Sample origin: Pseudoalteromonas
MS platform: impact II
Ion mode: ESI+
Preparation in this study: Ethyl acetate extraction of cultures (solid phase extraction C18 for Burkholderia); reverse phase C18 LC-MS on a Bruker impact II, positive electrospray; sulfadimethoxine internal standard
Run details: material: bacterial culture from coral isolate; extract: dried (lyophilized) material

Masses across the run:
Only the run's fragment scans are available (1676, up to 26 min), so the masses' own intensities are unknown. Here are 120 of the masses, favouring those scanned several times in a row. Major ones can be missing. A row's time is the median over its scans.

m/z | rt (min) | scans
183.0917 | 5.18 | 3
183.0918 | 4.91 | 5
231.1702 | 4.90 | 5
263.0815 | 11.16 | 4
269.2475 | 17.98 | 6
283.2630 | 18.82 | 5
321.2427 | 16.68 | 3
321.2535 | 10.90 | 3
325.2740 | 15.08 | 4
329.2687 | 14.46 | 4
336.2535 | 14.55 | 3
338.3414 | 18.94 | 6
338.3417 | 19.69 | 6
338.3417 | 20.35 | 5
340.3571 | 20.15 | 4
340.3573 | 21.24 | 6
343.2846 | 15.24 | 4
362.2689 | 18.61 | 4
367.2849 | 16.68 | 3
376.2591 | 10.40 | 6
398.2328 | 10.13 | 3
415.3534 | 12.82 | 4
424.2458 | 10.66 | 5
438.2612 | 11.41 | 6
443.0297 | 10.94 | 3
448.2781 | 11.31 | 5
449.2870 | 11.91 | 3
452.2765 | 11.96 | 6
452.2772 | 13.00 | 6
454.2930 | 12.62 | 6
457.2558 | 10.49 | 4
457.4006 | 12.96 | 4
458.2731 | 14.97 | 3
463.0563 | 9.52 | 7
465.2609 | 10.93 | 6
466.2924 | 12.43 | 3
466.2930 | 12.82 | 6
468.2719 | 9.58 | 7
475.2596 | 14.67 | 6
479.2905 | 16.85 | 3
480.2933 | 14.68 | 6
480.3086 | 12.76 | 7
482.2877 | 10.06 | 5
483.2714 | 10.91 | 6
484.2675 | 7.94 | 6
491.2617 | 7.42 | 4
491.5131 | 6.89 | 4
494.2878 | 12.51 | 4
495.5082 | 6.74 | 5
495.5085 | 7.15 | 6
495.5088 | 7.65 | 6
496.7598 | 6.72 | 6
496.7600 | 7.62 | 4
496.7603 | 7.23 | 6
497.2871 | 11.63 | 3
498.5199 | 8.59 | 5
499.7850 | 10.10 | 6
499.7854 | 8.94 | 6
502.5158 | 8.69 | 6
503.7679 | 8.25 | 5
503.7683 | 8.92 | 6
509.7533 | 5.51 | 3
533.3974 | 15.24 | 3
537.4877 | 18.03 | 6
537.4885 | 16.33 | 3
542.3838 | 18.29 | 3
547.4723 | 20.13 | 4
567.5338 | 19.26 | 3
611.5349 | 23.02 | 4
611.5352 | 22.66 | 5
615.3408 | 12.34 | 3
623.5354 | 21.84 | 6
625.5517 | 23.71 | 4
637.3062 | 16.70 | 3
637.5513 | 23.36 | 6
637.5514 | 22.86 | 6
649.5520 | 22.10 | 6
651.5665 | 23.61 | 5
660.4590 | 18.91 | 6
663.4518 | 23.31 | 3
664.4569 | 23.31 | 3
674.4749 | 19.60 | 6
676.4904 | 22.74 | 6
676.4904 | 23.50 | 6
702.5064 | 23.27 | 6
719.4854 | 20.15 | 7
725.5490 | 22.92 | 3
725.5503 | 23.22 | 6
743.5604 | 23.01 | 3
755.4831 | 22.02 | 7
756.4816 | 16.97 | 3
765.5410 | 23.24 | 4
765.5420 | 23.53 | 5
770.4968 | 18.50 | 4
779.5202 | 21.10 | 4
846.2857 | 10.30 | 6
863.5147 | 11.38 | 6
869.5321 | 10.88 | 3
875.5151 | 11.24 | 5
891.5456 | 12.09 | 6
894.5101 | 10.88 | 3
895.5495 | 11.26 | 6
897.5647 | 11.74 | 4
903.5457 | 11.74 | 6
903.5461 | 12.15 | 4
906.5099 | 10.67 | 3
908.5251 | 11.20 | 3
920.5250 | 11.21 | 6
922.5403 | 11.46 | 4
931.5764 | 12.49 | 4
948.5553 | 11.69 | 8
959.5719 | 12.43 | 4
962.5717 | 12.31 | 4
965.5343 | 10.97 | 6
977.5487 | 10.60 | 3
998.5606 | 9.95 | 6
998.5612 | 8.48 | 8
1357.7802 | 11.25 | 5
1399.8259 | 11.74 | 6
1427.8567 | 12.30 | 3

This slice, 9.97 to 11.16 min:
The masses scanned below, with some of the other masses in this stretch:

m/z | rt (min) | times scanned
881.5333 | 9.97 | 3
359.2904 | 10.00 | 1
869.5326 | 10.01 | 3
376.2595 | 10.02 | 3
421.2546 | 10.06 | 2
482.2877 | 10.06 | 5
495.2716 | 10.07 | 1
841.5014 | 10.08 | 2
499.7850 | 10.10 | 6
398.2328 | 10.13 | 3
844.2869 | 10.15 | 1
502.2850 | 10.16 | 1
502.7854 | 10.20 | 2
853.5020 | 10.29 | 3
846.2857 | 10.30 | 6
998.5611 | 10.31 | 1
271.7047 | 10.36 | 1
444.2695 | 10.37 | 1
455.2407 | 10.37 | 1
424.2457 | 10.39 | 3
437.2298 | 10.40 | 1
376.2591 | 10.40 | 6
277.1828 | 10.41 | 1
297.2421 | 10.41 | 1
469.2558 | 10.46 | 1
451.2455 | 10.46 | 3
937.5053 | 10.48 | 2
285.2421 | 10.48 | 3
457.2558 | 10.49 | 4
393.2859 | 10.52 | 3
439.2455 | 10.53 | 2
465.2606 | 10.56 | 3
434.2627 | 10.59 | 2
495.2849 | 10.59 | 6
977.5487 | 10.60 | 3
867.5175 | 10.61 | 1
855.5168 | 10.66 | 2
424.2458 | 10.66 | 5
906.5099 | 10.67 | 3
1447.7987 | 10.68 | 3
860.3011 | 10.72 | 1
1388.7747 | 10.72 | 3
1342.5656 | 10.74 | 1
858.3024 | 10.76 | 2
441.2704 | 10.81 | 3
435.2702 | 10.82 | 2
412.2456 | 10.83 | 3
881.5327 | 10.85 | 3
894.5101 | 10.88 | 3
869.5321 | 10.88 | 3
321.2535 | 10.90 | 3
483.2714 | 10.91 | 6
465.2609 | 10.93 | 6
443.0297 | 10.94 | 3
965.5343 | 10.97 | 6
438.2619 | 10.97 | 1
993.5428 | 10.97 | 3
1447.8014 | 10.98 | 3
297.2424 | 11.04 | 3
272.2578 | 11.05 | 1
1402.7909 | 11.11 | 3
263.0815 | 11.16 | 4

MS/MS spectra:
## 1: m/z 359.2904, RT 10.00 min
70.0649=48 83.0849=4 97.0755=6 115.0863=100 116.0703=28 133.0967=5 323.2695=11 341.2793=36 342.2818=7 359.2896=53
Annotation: Ion formula C19H39N2O4+; adduct and structure open. Class: Carboxylic acids and derivatives.
Peaks:
- 70.0649 C4H8N+
- 83.0849 C6H11+
- 97.0755 C5H9N2+
- 115.0863 C5H11N2O+
- 116.0703 C5H10NO2+
- 133.0967 C5H13N2O2+
- 323.2695 C19H35N2O2+ (2 H2O lost)
- 341.2793 C19H37N2O3+ (H2O lost)
- 359.2896 C19H39N2O4+ precursor

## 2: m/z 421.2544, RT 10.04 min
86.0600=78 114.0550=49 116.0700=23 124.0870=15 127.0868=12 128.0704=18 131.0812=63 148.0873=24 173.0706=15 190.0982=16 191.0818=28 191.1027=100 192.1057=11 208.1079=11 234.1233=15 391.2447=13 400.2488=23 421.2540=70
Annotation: Mass differences fit CH2O to 391.2447. Fragments with one fitting formula: 131.0812 C5H11N2O2+, 128.0704 C6H10NO2+, 127.0868 C6H11N2O+, 124.0870 C6H10N3+, 116.0700 C5H10NO2+, 114.0550 C5H8NO2+, 86.0600 C4H8NO+. Ranked ion formulas (unconfirmed): C19H37N2O8+, score 0.47. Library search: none.

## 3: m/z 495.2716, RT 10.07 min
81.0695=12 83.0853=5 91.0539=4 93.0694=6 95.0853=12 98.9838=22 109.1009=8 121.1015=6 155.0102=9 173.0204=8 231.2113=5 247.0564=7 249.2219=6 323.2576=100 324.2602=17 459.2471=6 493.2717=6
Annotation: Tentatively the lipid LPG 17:2 (C23H43O9P, [M+H]+).
Peaks:
- 81.0695 C6H9+
- 83.0853 C6H11+
- 91.0539 C7H7+
- 93.0694 C7H9+
- 95.0853 C7H11+
- 98.9838 H4O4P+
- 109.1009 C8H13+
- 121.1015 C9H13+
- 155.0102 C3H8O5P+
- 173.0204 C3H10O6P+
- 231.2113 C17H27+
- 249.2219 C17H29O+
- 323.2576 C20H35O3+

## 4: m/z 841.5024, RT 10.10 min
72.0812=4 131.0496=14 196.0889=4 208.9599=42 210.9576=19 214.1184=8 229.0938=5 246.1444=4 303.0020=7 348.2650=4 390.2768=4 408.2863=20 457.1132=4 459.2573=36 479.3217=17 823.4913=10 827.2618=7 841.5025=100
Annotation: Mass differences fit H2O to 823.4913. Fragments with one fitting formula: 72.0812 C4H10N+. No formula scored well. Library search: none.

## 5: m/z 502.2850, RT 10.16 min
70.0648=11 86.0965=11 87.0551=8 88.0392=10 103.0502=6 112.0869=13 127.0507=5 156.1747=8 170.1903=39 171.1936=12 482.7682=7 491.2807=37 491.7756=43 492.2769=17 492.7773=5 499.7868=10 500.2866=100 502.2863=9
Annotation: Fragments with one fitting formula: 170.1903 C11H24N+, 156.1747 C10H22N+, 112.0869 C5H10N3+, 103.0502 C3H7N2O2+, 88.0392 C3H6NO2+, 87.0551 C3H7N2O+, 86.0965 C5H12N+, 70.0648 C4H8N+. No formula scored well. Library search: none.

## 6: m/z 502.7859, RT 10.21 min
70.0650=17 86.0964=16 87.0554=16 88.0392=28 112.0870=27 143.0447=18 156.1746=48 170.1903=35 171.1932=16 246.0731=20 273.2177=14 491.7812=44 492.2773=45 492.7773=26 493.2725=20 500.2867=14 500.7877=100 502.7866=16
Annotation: Fragments with one fitting formula: 170.1903 C11H24N+, 156.1746 C10H22N+, 143.0447 C5H7N2O3+, 112.0870 C5H10N3+, 88.0392 C3H6NO2+, 87.0554 C3H7N2O+, 86.0964 C5H12N+, 70.0650 C4H8N+. Often a marker: 86.0964 (leucine or isoleucine immonium), 70.0650 (proline immonium); isomers are possible. No formula scored well. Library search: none.

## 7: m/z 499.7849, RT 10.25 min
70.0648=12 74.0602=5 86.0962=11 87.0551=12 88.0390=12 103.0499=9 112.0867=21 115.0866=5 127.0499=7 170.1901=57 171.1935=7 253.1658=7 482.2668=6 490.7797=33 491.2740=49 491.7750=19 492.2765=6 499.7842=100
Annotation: Fragments with one fitting formula: 170.1901 C11H24N+, 127.0499 C5H7N2O2+, 115.0866 C5H11N2O+, 112.0867 C5H10N3+, 103.0499 C3H7N2O2+, 88.0390 C3H6NO2+, 87.0551 C3H7N2O+, 86.0962 C5H12N+, 74.0602 C3H8NO+, 70.0648 C4H8N+. Often a marker: 86.0962 (leucine or isoleucine immonium), 70.0648 (proline immonium); isomers are possible. No formula scored well. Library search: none.

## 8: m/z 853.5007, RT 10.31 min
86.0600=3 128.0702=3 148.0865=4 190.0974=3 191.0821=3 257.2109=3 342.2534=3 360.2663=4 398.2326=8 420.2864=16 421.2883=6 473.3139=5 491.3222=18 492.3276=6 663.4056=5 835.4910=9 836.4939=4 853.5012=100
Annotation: Mass differences fit H2O to 835.4910. Fragments with one fitting formula: 148.0865 C8H10N3+, 86.0600 C4H8NO+. No formula scored well. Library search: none.

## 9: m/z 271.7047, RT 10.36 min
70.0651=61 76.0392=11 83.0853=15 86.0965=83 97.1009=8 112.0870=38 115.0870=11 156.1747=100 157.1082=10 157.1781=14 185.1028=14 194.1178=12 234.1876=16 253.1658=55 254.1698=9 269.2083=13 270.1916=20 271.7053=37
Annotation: Fragments with one fitting formula: 70.0651 C4H8N+. Often a marker: 70.0651 (proline immonium); isomers are possible. No formula scored well. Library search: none.

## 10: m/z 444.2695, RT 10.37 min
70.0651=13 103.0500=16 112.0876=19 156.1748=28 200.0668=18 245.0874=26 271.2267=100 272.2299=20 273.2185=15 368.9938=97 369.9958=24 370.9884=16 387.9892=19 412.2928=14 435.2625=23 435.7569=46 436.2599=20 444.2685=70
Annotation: Fragments with one fitting formula: 156.1748 C10H22N+, 103.0500 C3H7N2O2+, 70.0651 C4H8N+. No formula scored well. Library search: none.

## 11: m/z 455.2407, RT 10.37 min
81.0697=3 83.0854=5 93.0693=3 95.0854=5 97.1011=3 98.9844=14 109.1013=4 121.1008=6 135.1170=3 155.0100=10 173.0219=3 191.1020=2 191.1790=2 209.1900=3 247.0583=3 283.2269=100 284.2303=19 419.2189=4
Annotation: Lipid LPG 14:1 (C20H39O9P, [M+H]+); chains and positions are not fixed.
Peaks:
- 83.0854 C6H11+
- 95.0854 C7H11+
- 98.9844 H4O4P+
- 109.1013 C8H13+
- 121.1008 C9H13+
- 155.0100 C3H8O5P+
- 283.2269 C17H31O3+
- 419.2189 C20H36O7P+ (2 H2O lost)

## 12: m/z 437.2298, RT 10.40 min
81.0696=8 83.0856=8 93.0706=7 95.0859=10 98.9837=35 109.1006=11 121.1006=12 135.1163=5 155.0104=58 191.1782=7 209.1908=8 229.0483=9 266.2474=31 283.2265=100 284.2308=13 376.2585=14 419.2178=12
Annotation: Best ion formula, uncertain: C20H38O8P+.
Peaks:
- 81.0696 C6H9+
- 83.0856 C6H11+
- 93.0706 C7H9+
- 95.0859 C7H11+
- 98.9837 H4O4P+
- 109.1006 C8H13+
- 121.1006 C9H13+
- 135.1163 C10H15+
- 155.0104 C3H8O5P+
- 209.1908 C14H25O+
- 283.2265 C17H31O3+
- 419.2178 C20H36O7P+ (H2O lost)

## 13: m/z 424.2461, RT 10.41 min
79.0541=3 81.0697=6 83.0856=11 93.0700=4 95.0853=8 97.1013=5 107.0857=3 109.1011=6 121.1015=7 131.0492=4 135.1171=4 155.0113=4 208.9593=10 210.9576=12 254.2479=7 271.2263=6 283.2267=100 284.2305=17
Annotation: lysophosphatidylethanolamine; LPE 14:1; C19H38NO7P; [M+H]+.
Peaks:
- 81.0697 C6H9+
- 83.0856 C6H11+
- 95.0853 C7H11+
- 97.1013 C7H13+
- 109.1011 C8H13+
- 121.1015 C9H13+
- 131.0492 C9H7O+
- 135.1171 C10H15+
- 254.2479 C16H32NO+
- 271.2263 C16H31O3+
- 283.2267 C17H31O3+

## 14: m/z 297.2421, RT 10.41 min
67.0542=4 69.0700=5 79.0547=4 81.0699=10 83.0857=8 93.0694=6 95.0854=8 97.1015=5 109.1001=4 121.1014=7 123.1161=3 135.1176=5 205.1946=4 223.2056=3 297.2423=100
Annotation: Ion formula C18H33O3+; adduct and structure open. Class: Glycerolipids.
Peaks:
- 67.0542 C5H7+
- 69.0700 C5H9+
- 79.0547 C6H7+
- 81.0699 C6H9+
- 83.0857 C6H11+
- 93.0694 C7H9+
- 95.0854 C7H11+
- 97.1015 C7H13+
- 109.1001 C8H13+
- 121.1014 C9H13+
- 123.1161 C9H15+
- 135.1176 C10H15+
- 205.1946 C15H25+ (C3H8O3 lost)
- 223.2056 C15H27O+ (C3H6O2 lost)
- 297.2423 C18H33O3+ precursor

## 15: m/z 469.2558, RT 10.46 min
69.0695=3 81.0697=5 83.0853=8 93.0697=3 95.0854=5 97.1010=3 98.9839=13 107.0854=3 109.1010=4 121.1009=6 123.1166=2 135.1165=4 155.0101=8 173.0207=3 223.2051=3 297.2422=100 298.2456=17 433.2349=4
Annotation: Ion formula C21H42O9P+; adduct and structure open. Class: Glycerophospholipids.
Peaks:
- 81.0697 C6H9+
- 83.0853 C6H11+
- 95.0854 C7H11+
- 98.9839 H4O4P+
- 121.1009 C9H13+
- 155.0101 C3H8O5P+
- 297.2422 C18H33O3+
- 433.2349 C21H38O7P+ (2 H2O lost)

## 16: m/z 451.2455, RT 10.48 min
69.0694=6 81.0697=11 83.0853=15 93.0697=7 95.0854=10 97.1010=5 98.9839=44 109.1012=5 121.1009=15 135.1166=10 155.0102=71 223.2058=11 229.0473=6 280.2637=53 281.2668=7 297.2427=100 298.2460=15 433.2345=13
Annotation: Probably LPG 15:1, C21H41O9P, as [M+H-H2O]+.
Peaks:
- 69.0694 C5H9+
- 81.0697 C6H9+
- 83.0853 C6H11+
- 93.0697 C7H9+
- 95.0854 C7H11+
- 97.1010 C7H13+
- 98.9839 H4O4P+
- 109.1012 C8H13+
- 121.1009 C9H13+
- 135.1166 C10H15+
- 155.0102 C3H8O5P+
- 223.2058 C15H27O+
- 229.0473 C6H14O7P+
- 297.2427 C18H33O3+
- 433.2345 C21H38O7P+ (H2O lost)

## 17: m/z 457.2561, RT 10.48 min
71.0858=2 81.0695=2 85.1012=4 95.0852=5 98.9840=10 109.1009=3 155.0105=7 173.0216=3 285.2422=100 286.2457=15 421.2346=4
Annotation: Tentatively the lipid LPG 14:0 (C20H41O9P, [M+H]+).
Peaks:
- 95.0852 C7H11+
- 98.9840 H4O4P+
- 155.0105 C3H8O5P+
- 285.2422 C17H33O3+
- 421.2346 C20H38O7P+ (2 H2O lost)

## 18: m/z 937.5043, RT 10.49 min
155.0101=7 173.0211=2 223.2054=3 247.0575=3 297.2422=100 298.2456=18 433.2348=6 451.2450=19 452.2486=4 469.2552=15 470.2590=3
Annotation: Ion formula C42H83O18P2+; adduct and structure open. Class: Glycerophospholipids.
Peaks:
- 155.0101 C3H8O5P+
- 297.2422 C18H33O3+
- 433.2348 C21H38O7P+
- 451.2450 C21H40O8P+
- 469.2552 C21H42O9P+

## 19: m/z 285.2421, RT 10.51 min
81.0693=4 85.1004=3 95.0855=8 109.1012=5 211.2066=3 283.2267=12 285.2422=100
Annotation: Ion formula C17H33O3+; adduct and structure open.
Peaks:
- 81.0693 C6H9+
- 85.1004 C6H13+
- 95.0855 C7H11+
- 109.1012 C8H13+
- 285.2422 C17H33O3+ precursor

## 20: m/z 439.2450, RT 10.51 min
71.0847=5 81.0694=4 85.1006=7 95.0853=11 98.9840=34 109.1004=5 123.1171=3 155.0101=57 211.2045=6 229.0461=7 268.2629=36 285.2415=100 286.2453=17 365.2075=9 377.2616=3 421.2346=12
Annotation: Appears at about the same time as scan 17, and together they fit one molecule, C20H41O9P, as [M+H]+ there and [M+H-H2O]+ here. The ion is then C20H40O8P+.
Peaks:
- 71.0847 C5H11+
- 85.1006 C6H13+
- 95.0853 C7H11+
- 98.9840 H4O4P+
- 109.1004 C8H13+
- 155.0101 C3H8O5P+
- 229.0461 C6H14O7P+
- 285.2415 C17H33O3+
- 365.2075 C17H34O6P+ (C3H6O2 lost)
- 421.2346 C20H38O7P+ (H2O lost)

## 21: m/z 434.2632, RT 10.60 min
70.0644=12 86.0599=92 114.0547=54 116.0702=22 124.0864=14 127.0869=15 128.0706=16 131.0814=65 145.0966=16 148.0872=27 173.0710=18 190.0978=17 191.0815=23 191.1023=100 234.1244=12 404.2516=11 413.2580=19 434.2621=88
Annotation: Mass differences fit CH2O to 404.2516. Fragments with one fitting formula: 145.0966 C6H13N2O2+, 131.0814 C5H11N2O2+, 128.0706 C6H10NO2+, 127.0869 C6H11N2O+, 124.0864 C6H10N3+, 116.0702 C5H10NO2+, 114.0547 C5H8NO2+, 86.0599 C4H8NO+, 70.0644 C4H8N+. No formula scored well. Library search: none.

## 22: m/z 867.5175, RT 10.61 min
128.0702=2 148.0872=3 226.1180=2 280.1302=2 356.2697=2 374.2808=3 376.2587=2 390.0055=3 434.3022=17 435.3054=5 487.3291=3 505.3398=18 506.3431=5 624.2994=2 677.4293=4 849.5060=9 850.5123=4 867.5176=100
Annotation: Mass differences fit H2O to 849.5060. No formula scored well. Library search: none.

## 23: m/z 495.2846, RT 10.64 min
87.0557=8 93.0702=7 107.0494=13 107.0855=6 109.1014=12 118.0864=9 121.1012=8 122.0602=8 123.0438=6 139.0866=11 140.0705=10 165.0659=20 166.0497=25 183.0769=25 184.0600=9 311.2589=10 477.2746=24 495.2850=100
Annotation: C29H39N2O5+; most likely C29H38N2O5 as [M+H]+. No structure assigned.
Possible structures for C29H38N2O5 [M+H]+ (probability):
- Ikarugamycin epoxide, CCC1C(C)CC2C3CC4C=CC(O)=C5C(=O)NC(CCCNC(=O)C=CCC4C3C3OC3C12)C5=O (13%)
- Xanthobaccin C, CCC1CC2CC3C4CC=CC(=O)NCCCC5NC(=O)C(=C5O)C(=O)C=CC4CC(=O)C3C2C1C (13%)
- other (74%)
Peaks:
- 87.0557 C3H7N2O+
- 93.0702 C7H9+
- 107.0494 C7H7O+
- 107.0855 C8H11+
- 109.1014 C8H13+
- 118.0864 C5H12NO2+
- 121.1012 C9H13+
- 122.0602 C7H8NO+
- 123.0438 C7H7O2+
- 139.0866 C7H11N2O+
- 140.0705 C7H10NO2+
- 165.0659 C8H9N2O2+
- 166.0497 C8H8NO3+
- 183.0769 C8H11N2O3+
- 184.0600 C8H10NO4+
- 477.2746 C29H37N2O4+ (H2O lost)
- 495.2850 C29H39N2O5+ precursor

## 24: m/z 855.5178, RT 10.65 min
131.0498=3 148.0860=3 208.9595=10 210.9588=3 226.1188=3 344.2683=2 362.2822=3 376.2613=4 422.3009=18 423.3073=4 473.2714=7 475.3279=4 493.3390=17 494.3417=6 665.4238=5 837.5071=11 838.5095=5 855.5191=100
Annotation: Mass differences fit H2O to 837.5071. No formula scored well. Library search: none.

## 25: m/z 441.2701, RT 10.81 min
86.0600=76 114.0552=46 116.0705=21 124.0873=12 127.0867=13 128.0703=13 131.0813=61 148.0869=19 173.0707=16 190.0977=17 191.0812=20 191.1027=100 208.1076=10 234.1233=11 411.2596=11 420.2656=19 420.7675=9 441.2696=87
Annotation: Mass differences fit CH2O to 411.2596. Fragments with one fitting formula: 148.0869 C8H10N3+, 131.0813 C5H11N2O2+, 128.0703 C6H10NO2+, 127.0867 C6H11N2O+, 116.0705 C5H10NO2+, 114.0552 C5H8NO2+, 86.0600 C4H8NO+. Ranked ion formulas (unconfirmed): C21H37N4O6+, score 0.09. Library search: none.

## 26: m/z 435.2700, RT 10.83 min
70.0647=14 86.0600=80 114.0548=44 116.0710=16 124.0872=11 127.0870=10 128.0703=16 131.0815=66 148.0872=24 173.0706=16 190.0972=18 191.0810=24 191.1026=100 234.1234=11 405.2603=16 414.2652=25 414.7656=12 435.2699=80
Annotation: Mass differences fit CH2O to 405.2603. Fragments with one fitting formula: 131.0815 C5H11N2O2+, 128.0703 C6H10NO2+, 127.0870 C6H11N2O+, 124.0872 C6H10N3+, 116.0710 C5H10NO2+, 114.0548 C5H8NO2+, 86.0600 C4H8NO+, 70.0647 C4H8N+. No formula scored well. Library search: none.

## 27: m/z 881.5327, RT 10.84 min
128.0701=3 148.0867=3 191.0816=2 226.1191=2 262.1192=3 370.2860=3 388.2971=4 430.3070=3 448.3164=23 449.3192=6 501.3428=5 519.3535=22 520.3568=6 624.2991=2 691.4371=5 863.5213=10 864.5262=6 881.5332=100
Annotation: Mass differences fit H2O to 863.5213. Fragments with one fitting formula: 148.0867 C8H10N3+. No formula scored well. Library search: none.

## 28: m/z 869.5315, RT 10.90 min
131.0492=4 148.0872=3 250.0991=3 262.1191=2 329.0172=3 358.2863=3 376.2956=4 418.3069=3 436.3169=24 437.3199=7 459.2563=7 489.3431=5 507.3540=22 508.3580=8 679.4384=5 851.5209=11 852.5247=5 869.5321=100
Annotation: Mass differences fit H2O to 851.5209. No formula scored well. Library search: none.

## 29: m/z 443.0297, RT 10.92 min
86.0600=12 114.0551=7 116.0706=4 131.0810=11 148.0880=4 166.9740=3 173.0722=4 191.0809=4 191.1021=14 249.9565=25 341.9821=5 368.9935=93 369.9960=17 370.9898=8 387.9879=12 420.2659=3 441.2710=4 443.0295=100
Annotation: Fragments with one fitting formula: 131.0810 C5H11N2O2+, 114.0551 C5H8NO2+, 86.0600 C4H8NO+. No formula scored well. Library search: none.

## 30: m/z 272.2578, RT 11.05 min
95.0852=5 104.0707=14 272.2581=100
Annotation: Best ion formula, uncertain: C16H34NO2+. This scan alone may not settle the call.
Peaks:
- 95.0852 C7H11+
- 104.0707 C4H10NO2+
- 272.2581 C16H34NO2+ precursor

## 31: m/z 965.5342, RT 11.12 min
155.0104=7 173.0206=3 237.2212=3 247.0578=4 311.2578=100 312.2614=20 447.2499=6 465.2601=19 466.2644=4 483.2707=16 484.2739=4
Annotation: Best ion formula, uncertain: C44H87O18P2+. Class: Glycerophospholipids.
Peaks:
- 155.0104 C3H8O5P+
- 311.2578 C19H35O3+
- 447.2499 C22H40O7P+
- 465.2601 C22H42O8P+
- 483.2707 C22H44O9P+

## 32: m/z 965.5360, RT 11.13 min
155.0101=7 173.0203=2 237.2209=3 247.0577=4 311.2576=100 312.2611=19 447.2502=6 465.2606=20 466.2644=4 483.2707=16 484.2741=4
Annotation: Best ion formula, uncertain: C44H87O18P2+. Class: Glycerophospholipids.
Peaks:
- 155.0101 C3H8O5P+
- 311.2576 C19H35O3+
- 447.2502 C22H40O7P+
- 465.2606 C22H42O8P+
- 483.2707 C22H44O9P+

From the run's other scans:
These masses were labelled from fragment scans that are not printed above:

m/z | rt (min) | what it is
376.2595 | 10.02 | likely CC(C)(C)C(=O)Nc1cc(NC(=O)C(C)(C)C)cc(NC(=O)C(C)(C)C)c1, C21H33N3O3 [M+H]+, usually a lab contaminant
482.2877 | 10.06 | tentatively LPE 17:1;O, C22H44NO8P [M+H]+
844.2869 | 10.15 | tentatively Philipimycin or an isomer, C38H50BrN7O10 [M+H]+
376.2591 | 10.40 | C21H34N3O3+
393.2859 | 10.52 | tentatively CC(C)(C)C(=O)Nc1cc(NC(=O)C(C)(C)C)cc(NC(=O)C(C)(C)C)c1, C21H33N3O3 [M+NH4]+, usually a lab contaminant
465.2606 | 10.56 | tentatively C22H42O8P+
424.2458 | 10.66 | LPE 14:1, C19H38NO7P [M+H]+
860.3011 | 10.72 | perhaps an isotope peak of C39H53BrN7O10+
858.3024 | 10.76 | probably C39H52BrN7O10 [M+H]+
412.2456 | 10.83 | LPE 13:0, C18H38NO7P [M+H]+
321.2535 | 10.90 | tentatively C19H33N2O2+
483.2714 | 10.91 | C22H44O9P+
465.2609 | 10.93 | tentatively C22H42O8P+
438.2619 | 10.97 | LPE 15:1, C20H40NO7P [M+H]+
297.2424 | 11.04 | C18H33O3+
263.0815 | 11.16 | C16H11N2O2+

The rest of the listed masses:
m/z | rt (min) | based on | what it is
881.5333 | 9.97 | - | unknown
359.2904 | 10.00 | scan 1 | C19H39N2O4+
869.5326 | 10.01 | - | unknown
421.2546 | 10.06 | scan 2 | unknown
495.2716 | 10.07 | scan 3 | tentatively LPG 17:2, C23H43O9P [M+H]+
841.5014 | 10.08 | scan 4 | unknown
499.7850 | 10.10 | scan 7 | unknown
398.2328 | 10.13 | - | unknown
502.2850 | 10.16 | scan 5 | unknown
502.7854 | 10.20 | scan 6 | unknown
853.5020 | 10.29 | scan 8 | unknown
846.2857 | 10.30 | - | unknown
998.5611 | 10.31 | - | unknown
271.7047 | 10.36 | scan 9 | unknown
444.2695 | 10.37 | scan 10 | unknown
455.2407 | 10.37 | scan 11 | LPG 14:1, C20H39O9P [M+H]+
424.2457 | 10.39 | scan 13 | LPE 14:1, C19H38NO7P [M+H]+
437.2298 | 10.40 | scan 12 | tentatively C20H38O8P+
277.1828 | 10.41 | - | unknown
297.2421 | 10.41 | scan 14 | C18H33O3+
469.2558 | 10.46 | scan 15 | C21H42O9P+
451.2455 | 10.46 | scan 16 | likely LPG 15:1, C21H41O9P [M+H-H2O]+
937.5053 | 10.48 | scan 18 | C42H83O18P2+
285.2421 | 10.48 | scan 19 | C17H33O3+
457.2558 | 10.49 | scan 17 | tentatively LPG 14:0, C20H41O9P [M+H]+
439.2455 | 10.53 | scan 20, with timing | probably [M+H-H2O]+ of the molecule that gives 457.2558 (tentatively LPG 14:0)
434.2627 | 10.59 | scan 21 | unknown
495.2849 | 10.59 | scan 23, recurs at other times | probably C29H38N2O5 [M+H]+ (perhaps background, or a peak's tail)
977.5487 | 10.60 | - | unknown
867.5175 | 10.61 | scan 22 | unknown
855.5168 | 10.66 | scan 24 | unknown
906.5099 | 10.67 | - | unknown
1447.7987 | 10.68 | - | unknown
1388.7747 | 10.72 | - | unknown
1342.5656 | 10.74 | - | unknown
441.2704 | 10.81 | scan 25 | unknown
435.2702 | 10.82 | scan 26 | unknown
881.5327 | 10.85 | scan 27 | unknown
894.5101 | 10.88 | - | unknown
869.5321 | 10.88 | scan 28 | unknown
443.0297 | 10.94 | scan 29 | unknown
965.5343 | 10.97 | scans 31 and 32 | tentatively C44H87O18P2+
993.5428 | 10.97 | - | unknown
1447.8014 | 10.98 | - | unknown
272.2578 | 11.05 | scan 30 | tentatively C16H34NO2+
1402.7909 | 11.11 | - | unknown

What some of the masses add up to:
- At 10.49 min, 2 masses probably come from one molecule, tentatively LPG 14:0 (C20H41O9P): 457.2558 [M+H]+ and 439.2455 [M+H-H2O]+.